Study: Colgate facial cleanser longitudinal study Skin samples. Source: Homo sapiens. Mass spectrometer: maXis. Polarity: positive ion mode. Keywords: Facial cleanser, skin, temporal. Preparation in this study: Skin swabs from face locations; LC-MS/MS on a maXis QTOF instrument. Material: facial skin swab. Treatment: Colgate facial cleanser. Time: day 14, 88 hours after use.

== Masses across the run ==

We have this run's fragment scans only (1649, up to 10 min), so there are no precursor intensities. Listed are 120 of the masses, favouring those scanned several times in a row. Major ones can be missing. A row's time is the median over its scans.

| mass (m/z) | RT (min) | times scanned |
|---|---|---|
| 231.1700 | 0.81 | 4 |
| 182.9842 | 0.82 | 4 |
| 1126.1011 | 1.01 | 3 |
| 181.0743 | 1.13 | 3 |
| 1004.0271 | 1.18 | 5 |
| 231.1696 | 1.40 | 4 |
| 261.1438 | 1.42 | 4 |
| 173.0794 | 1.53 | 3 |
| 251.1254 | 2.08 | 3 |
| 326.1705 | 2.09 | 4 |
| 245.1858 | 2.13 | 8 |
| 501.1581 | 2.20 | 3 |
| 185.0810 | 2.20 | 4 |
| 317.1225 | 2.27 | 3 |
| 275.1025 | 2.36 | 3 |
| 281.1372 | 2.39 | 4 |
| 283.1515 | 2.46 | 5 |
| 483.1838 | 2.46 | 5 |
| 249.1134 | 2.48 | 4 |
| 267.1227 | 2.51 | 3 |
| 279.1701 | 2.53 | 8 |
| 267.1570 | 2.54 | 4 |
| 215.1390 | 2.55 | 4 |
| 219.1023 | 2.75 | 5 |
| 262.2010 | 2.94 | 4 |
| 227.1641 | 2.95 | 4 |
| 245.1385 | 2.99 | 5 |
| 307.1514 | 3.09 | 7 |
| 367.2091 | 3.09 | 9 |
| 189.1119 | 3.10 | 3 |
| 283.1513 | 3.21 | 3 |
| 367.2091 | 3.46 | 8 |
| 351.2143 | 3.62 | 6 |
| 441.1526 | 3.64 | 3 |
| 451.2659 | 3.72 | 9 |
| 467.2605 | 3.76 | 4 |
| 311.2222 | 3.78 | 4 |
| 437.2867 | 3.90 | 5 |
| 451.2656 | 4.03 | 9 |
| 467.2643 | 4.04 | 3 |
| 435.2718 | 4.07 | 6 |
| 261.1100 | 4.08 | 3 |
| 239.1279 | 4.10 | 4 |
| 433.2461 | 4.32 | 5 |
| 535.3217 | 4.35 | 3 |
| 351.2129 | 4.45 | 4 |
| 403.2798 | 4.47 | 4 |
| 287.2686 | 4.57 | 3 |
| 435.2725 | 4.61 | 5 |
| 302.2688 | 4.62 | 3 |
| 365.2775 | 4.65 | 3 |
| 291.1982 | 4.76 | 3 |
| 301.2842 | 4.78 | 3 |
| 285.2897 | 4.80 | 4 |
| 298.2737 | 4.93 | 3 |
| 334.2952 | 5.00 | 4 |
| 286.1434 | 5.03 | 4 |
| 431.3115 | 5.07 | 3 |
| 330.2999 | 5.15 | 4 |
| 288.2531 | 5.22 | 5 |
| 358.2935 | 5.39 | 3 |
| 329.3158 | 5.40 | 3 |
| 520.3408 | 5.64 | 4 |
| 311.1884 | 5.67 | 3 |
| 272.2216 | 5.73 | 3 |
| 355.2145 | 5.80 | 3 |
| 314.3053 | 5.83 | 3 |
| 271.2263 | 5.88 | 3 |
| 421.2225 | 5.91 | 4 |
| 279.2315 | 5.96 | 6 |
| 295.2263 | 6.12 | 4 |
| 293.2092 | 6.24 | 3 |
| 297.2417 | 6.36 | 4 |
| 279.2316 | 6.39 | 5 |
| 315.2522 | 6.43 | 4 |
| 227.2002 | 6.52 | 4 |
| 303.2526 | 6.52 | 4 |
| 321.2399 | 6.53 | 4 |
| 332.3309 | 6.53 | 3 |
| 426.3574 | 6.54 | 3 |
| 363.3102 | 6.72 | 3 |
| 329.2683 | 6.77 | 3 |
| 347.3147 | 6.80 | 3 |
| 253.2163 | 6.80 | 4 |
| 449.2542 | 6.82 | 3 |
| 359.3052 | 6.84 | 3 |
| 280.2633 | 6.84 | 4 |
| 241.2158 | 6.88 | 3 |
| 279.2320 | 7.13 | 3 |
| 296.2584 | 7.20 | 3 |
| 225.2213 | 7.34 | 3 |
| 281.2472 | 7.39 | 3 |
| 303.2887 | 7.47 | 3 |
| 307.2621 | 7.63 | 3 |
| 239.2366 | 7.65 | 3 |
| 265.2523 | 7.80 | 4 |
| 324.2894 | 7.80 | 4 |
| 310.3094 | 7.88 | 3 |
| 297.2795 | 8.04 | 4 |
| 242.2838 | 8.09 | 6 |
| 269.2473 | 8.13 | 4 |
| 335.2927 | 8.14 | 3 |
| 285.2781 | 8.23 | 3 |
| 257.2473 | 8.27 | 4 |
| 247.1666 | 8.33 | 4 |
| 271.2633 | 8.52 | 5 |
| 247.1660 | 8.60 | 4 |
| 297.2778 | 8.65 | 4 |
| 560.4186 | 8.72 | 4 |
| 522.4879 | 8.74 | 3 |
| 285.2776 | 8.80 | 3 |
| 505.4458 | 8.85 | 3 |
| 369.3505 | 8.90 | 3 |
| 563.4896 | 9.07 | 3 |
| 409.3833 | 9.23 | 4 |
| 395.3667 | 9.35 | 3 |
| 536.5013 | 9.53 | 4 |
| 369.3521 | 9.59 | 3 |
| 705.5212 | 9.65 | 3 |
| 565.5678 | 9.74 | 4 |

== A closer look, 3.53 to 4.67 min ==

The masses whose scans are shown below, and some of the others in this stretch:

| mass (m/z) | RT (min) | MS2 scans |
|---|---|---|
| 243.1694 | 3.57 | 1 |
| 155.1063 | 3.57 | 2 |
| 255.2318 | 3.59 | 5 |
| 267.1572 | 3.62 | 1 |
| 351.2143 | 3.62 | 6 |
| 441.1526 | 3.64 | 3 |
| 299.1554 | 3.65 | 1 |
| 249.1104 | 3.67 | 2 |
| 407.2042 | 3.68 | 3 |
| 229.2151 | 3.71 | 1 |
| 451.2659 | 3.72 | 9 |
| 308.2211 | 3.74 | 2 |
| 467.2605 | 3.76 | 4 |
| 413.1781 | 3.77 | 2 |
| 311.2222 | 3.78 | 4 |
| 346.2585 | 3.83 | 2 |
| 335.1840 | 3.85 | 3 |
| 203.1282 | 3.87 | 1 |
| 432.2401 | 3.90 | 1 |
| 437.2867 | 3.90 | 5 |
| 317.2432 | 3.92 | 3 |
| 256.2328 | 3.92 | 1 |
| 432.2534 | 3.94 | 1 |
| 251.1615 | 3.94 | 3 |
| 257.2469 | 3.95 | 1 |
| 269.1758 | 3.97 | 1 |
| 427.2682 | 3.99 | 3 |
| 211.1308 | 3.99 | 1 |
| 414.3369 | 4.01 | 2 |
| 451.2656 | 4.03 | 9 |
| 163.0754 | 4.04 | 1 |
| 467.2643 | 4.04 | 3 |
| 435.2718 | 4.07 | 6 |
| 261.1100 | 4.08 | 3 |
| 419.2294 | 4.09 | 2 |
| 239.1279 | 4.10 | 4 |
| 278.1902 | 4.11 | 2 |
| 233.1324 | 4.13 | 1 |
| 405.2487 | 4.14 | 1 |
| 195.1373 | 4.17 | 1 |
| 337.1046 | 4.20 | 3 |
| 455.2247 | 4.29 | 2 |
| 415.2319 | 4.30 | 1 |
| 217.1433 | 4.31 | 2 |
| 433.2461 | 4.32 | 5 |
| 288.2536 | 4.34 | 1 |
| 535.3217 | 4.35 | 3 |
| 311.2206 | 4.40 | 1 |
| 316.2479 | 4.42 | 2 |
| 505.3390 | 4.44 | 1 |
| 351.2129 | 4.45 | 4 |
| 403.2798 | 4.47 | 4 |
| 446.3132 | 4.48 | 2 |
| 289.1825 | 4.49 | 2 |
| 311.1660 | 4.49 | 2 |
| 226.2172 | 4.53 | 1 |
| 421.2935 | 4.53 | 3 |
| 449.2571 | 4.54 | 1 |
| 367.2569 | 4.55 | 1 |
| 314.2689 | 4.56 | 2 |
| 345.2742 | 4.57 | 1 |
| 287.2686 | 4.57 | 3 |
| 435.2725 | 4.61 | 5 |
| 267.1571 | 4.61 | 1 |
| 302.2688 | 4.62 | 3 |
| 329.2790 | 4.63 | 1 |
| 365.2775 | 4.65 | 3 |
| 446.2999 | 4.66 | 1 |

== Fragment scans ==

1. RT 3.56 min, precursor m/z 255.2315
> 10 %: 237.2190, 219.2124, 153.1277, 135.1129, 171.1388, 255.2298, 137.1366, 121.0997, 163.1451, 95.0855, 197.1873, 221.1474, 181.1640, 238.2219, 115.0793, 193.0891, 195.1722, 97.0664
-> Ion C16H31O2+, likely [M+H]+ of C16H30O2; structure open.

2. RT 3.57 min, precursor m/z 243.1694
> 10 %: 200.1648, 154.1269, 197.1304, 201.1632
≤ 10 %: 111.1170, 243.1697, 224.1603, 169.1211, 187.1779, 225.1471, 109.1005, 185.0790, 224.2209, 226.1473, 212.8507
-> Neutral losses: HNCO to 200.1648. Ion C12H23N2O3+, likely [M+H]+ of C12H22N2O3; structure open. This scan alone may not settle the call.

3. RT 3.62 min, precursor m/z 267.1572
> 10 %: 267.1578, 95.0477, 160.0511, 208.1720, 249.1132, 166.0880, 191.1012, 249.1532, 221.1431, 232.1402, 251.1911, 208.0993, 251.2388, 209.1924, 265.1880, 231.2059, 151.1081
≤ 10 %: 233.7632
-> Ion formula C15H23O4+; adduct and structure open. This scan alone may not settle the call. Some main peaks are unassigned, so the spectrum may be mixed.

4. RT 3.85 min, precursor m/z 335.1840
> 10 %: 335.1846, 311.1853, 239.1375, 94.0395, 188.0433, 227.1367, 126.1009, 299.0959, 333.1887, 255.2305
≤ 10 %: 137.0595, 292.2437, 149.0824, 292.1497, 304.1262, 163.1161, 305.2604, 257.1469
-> Best ion formula, uncertain: C17H28NaO5+. This scan alone may not settle the call.

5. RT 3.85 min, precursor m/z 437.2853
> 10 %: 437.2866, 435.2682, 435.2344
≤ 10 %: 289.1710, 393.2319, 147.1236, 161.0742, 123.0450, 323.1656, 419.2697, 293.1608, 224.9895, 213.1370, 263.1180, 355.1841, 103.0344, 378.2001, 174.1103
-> Small ions: 147.1236 C5H15N4O+, 123.0450 C7H7O2+.

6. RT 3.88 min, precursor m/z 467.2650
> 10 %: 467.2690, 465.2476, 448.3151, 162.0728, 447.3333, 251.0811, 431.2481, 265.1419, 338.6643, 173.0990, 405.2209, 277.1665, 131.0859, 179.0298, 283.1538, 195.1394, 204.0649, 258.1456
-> Small ions: 131.0859 C10H11+.

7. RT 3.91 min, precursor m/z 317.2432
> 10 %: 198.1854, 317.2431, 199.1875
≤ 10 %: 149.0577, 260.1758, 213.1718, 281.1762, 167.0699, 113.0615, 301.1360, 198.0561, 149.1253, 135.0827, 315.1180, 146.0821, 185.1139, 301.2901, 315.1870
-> Ranked ion formulas (unconfirmed): C16H33N2O4+ 0.23.

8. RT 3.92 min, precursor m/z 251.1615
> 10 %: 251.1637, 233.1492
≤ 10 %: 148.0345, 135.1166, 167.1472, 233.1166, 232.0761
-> Fragments: 233.1492 C13H22NaO2+, 135.1166 C10H15+. Best ion formula, uncertain: C13H24NaO3+.
Ranked candidates for C13H24O3 [M+Na]+: 12-keto tridecanoic acid, CC(=O)CCCCCCCCCCC(=O)O (12%) | CCCC1OC(CCC)C2CCCOC2O1 (5%) | other (83%)

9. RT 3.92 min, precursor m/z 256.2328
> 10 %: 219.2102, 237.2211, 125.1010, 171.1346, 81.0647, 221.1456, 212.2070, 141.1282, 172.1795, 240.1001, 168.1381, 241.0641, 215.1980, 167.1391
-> Unknown.

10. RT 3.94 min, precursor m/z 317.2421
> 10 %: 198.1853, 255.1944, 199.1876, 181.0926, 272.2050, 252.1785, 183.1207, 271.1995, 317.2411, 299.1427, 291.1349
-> Neutral losses: C2H6O to 271.1995. Likely 2-[2-(decanoylamino)ethyl-(2-hydroxyethyl)amino]acetic acid, CCCCCCCCCC(=O)NCCN(CCO)CC(=O)O (C16H32N2O4, [M+H]+). This scan alone may not settle the call.
Ranked candidates for C16H32N2O4 [M+H]+: 2-[2-(decanoylamino)ethyl-(2-hydroxyethyl)amino]acetic acid, CCCCCCCCCC(=O)NCCN(CCO)CC(=O)O (72%) | other (28%)

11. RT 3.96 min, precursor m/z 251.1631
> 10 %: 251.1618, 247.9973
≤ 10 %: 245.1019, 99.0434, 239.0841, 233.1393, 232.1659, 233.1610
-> Best ion formula, uncertain: C15H23O3+. This scan alone may not settle the call.

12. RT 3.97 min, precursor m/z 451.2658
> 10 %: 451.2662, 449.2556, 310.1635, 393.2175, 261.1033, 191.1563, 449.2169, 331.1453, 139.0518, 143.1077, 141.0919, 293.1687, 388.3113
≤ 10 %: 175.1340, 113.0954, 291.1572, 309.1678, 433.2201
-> Small ions: 143.1077 C8H15O2+, 141.0919 C8H13O2+.

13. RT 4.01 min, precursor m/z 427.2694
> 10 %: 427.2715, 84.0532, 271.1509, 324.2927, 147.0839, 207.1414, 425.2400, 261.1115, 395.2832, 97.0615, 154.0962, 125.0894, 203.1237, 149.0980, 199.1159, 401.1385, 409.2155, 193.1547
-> No confident match or formula.

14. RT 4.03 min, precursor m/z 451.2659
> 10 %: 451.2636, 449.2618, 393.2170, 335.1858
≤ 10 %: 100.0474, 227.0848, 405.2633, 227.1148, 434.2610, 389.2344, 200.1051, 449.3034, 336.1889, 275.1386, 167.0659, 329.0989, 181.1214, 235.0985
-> Neutral losses: CH2O2 to 405.2633.

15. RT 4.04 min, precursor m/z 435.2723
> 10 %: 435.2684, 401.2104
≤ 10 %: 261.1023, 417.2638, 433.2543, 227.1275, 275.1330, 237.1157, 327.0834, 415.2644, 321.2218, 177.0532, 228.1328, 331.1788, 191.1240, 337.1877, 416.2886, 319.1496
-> Neutral losses: H2O to 417.2638, HF to 415.2644.

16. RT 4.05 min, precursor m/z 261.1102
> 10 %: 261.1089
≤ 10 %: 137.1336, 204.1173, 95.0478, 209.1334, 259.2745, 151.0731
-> Best ion formula, uncertain: C13H18NaO4+. This scan alone may not settle the call.

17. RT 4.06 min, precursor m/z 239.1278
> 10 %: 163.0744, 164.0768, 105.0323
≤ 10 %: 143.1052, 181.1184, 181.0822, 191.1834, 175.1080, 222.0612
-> Ion C13H19O4+, likely [M+H]+ of C13H18O4; structure open. This scan alone may not settle the call.
Ranked candidates for C13H18O4 [M+H]+: 1-(2-hydroxypropoxy)propan-2-yl benzoate, CC(O)COCC(C)OC(=O)c1ccccc1 (17%) | 1-(1-hydroxypropan-2-yloxy)propan-2-yl benzoate, CC(CO)OCC(C)OC(=O)c1ccccc1 (8%) | 2-(2-hydroxypropoxy)propyl benzoate, CC(O)COC(C)COC(=O)c1ccccc1 (8%) | 3-(3-hydroxypropoxy)propyl benzoate, O=C(OCCCOCCCO)c1ccccc1 (5%) | 2-(1-hydroxypropan-2-yloxy)propyl benzoate, CC(CO)OC(C)COC(=O)c1ccccc1 (4%) | other (58%)

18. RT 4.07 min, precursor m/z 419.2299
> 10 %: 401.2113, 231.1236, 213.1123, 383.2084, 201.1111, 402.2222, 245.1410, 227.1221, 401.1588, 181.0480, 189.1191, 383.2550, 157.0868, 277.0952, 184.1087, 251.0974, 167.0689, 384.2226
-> Neutral losses: HCl to 383.2550, 2 H2O to 383.2084.

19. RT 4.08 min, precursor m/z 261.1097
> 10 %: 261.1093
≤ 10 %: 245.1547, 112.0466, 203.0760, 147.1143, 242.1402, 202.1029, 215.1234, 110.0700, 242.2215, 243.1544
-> Comes out with scan 17, and together they fit one molecule, C13H18O4, as [M+H]+ there and [M+Na]+ here. The ion is then C13H18NaO4+.

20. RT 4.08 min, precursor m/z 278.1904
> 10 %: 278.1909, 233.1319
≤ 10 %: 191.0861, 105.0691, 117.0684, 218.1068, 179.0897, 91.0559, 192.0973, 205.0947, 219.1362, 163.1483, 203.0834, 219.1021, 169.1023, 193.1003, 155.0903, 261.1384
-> Neutral losses: C2H7N to 233.1319. Ion formula C20H24N+; adduct and structure open. This scan alone may not settle the call.

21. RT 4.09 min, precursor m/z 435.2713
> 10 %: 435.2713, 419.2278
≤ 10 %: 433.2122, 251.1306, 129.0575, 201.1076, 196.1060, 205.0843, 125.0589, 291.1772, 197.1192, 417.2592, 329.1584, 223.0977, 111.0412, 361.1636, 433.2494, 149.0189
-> Neutral losses: H2O to 417.2592.

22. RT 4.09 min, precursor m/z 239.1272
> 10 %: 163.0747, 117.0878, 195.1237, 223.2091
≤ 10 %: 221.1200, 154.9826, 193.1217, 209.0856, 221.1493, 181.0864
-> Ion C13H19O4+, likely [M+H]+ of C13H18O4; structure open.

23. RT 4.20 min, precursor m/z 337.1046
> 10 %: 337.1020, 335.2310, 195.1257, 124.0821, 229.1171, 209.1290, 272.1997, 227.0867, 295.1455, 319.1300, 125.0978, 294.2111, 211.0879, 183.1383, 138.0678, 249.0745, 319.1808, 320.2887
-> Best ion formula, uncertain: C18H18NaO5+. This ion alone may not settle the call.

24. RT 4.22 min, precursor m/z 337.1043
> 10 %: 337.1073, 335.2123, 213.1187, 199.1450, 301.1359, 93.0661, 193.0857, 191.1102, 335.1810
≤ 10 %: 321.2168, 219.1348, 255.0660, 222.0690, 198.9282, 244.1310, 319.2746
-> Best ion formula, uncertain: C18H18NaO5+. This ion alone may not settle the call.

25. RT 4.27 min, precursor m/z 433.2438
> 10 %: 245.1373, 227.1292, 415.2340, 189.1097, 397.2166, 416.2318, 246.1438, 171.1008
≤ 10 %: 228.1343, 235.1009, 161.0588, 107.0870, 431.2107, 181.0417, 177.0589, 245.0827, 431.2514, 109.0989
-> Neutral losses: H2O to 415.2340. Best ion formula, uncertain: C21H37O9+.

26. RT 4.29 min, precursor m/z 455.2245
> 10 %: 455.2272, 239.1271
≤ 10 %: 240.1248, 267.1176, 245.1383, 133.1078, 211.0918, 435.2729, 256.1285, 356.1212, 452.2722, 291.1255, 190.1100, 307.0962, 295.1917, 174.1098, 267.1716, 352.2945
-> Best ion formula, uncertain: C21H36NaO9+.

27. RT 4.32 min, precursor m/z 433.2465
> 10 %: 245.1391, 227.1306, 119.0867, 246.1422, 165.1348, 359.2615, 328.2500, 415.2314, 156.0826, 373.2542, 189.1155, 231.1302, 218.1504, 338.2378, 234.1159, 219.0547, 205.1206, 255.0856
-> Small ions: 119.0867 C9H11+.

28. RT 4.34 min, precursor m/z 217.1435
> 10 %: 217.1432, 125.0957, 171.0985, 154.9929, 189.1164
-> Ion C11H21O4+, likely [M+H]+ of C11H20O4; structure open.

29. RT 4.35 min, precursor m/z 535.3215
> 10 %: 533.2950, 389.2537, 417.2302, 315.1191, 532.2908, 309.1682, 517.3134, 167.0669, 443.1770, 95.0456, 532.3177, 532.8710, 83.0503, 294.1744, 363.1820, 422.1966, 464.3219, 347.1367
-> Neutral losses: H2O to 517.3134. Small ions: 83.0503 C5H7O+.

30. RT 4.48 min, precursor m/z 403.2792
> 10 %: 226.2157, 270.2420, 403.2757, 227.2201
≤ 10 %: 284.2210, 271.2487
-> Best ion formula, uncertain: C20H39N2O6+. Likely class: Carboxylic acids and derivatives.

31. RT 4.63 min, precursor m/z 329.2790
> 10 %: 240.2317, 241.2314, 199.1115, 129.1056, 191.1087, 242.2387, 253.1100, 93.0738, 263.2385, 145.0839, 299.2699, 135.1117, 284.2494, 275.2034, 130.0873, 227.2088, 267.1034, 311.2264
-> Neutral losses: CH2O to 299.2699. Fragment formulas: 299.2699 C17H35N2O2+, 240.2317 C15H30NO+, 135.1117 C5H15N2O2+, 130.0873 C6H12NO2+. Best ion formula, uncertain: C18H37N2O3+. Some main peaks are unassigned, so the spectrum may be mixed.

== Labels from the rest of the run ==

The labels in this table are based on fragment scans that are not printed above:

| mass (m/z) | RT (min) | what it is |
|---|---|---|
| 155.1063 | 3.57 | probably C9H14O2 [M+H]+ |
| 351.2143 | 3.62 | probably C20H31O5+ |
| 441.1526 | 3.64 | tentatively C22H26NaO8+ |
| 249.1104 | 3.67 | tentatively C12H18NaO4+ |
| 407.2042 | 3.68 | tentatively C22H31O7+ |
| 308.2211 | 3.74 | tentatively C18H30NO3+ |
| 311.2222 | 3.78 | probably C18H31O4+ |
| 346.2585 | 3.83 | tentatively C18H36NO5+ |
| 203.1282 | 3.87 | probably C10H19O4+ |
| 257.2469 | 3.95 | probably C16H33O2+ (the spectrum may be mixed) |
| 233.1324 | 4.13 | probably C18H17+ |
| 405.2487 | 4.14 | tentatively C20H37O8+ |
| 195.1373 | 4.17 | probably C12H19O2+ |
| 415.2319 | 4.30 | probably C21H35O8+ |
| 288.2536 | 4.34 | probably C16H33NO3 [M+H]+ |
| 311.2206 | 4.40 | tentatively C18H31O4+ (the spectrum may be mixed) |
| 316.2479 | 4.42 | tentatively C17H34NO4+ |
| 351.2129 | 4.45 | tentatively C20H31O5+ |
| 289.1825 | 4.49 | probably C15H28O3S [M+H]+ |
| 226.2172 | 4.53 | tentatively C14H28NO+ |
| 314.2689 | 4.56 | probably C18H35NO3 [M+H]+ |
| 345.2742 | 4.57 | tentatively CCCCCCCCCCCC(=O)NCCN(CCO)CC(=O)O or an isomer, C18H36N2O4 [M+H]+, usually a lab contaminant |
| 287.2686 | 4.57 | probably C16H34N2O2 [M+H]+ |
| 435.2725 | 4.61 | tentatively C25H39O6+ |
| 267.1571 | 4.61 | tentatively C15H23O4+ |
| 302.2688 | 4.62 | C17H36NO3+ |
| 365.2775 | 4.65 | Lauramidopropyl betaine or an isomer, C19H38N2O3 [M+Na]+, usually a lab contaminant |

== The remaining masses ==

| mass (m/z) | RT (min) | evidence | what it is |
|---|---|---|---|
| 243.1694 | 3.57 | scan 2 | probably C12H22N2O3 [M+H]+ |
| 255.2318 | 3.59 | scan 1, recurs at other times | probably C16H30O2 [M+H]+ (perhaps background, or a peak's tail) |
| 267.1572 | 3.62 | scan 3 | probably C15H23O4+ (the spectrum may be mixed) |
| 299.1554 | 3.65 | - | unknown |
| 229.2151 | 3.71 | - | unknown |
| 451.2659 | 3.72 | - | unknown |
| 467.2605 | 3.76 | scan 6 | unknown |
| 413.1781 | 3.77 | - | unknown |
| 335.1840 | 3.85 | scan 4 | tentatively C17H28NaO5+ |
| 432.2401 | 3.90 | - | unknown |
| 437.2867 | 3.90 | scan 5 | unknown |
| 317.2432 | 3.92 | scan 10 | likely 2-[2-(decanoylamino)ethyl-(2-hydroxyethyl)amino]acetic acid, C16H32N2O4 [M+H]+, usually a lab contaminant |
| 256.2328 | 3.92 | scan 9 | unknown |
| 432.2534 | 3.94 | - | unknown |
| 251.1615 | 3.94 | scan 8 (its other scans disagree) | tentatively C13H24NaO3+ |
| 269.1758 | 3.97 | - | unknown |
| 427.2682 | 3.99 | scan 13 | unknown |
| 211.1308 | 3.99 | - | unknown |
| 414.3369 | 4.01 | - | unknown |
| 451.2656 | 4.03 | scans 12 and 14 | unknown |
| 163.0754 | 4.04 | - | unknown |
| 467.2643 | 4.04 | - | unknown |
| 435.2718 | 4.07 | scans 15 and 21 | unknown |
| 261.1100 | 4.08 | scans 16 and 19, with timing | probably [M+Na]+ of the molecule that gives 239.1279 (C13H18O4) |
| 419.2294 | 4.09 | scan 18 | unknown |
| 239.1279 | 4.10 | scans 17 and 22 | probably C13H18O4 [M+H]+ |
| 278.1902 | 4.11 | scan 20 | probably C20H24N+ |
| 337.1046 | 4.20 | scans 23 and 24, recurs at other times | tentatively C18H18NaO5+ (perhaps background, or a peak's tail) |
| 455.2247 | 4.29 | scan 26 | tentatively C21H36NaO9+ |
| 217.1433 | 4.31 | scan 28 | probably C11H20O4 [M+H]+ |
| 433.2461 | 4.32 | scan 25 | tentatively C21H37O9+ |
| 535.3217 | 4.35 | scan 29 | unknown |
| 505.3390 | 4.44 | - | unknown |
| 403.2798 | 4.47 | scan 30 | tentatively C20H39N2O6+ |
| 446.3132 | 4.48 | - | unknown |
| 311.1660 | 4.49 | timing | probably [M+Na]+ of the molecule that gives 289.1825 (C15H28O3S) |
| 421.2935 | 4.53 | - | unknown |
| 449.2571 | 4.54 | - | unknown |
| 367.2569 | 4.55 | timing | probably [M+Na]+ of the molecule that gives 345.2742 (tentatively CCCCCCCCCCCC(=O)NCCN(CCO)CC(=O)O or an isomer), usually a lab contaminant |
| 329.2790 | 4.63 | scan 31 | tentatively C18H37N2O3+ (the spectrum may be mixed) |
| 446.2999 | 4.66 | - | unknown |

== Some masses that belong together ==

- At 4.10 min, 2 masses probably come from one molecule, C13H18O4: 239.1279 [M+H]+ and 261.1100 [M+Na]+.
- At 4.49 min, 2 masses probably come from one molecule, C15H28O3S: 289.1825 [M+H]+ and 311.1660 [M+Na]+.
- At 4.57 min, 2 masses probably come from one molecule, tentatively CCCCCCCCCCCC(=O)NCCN(CCO)CC(=O)O or an isomer (C18H36N2O4), usually a lab contaminant: 345.2742 [M+H]+ and 367.2569 [M+Na]+.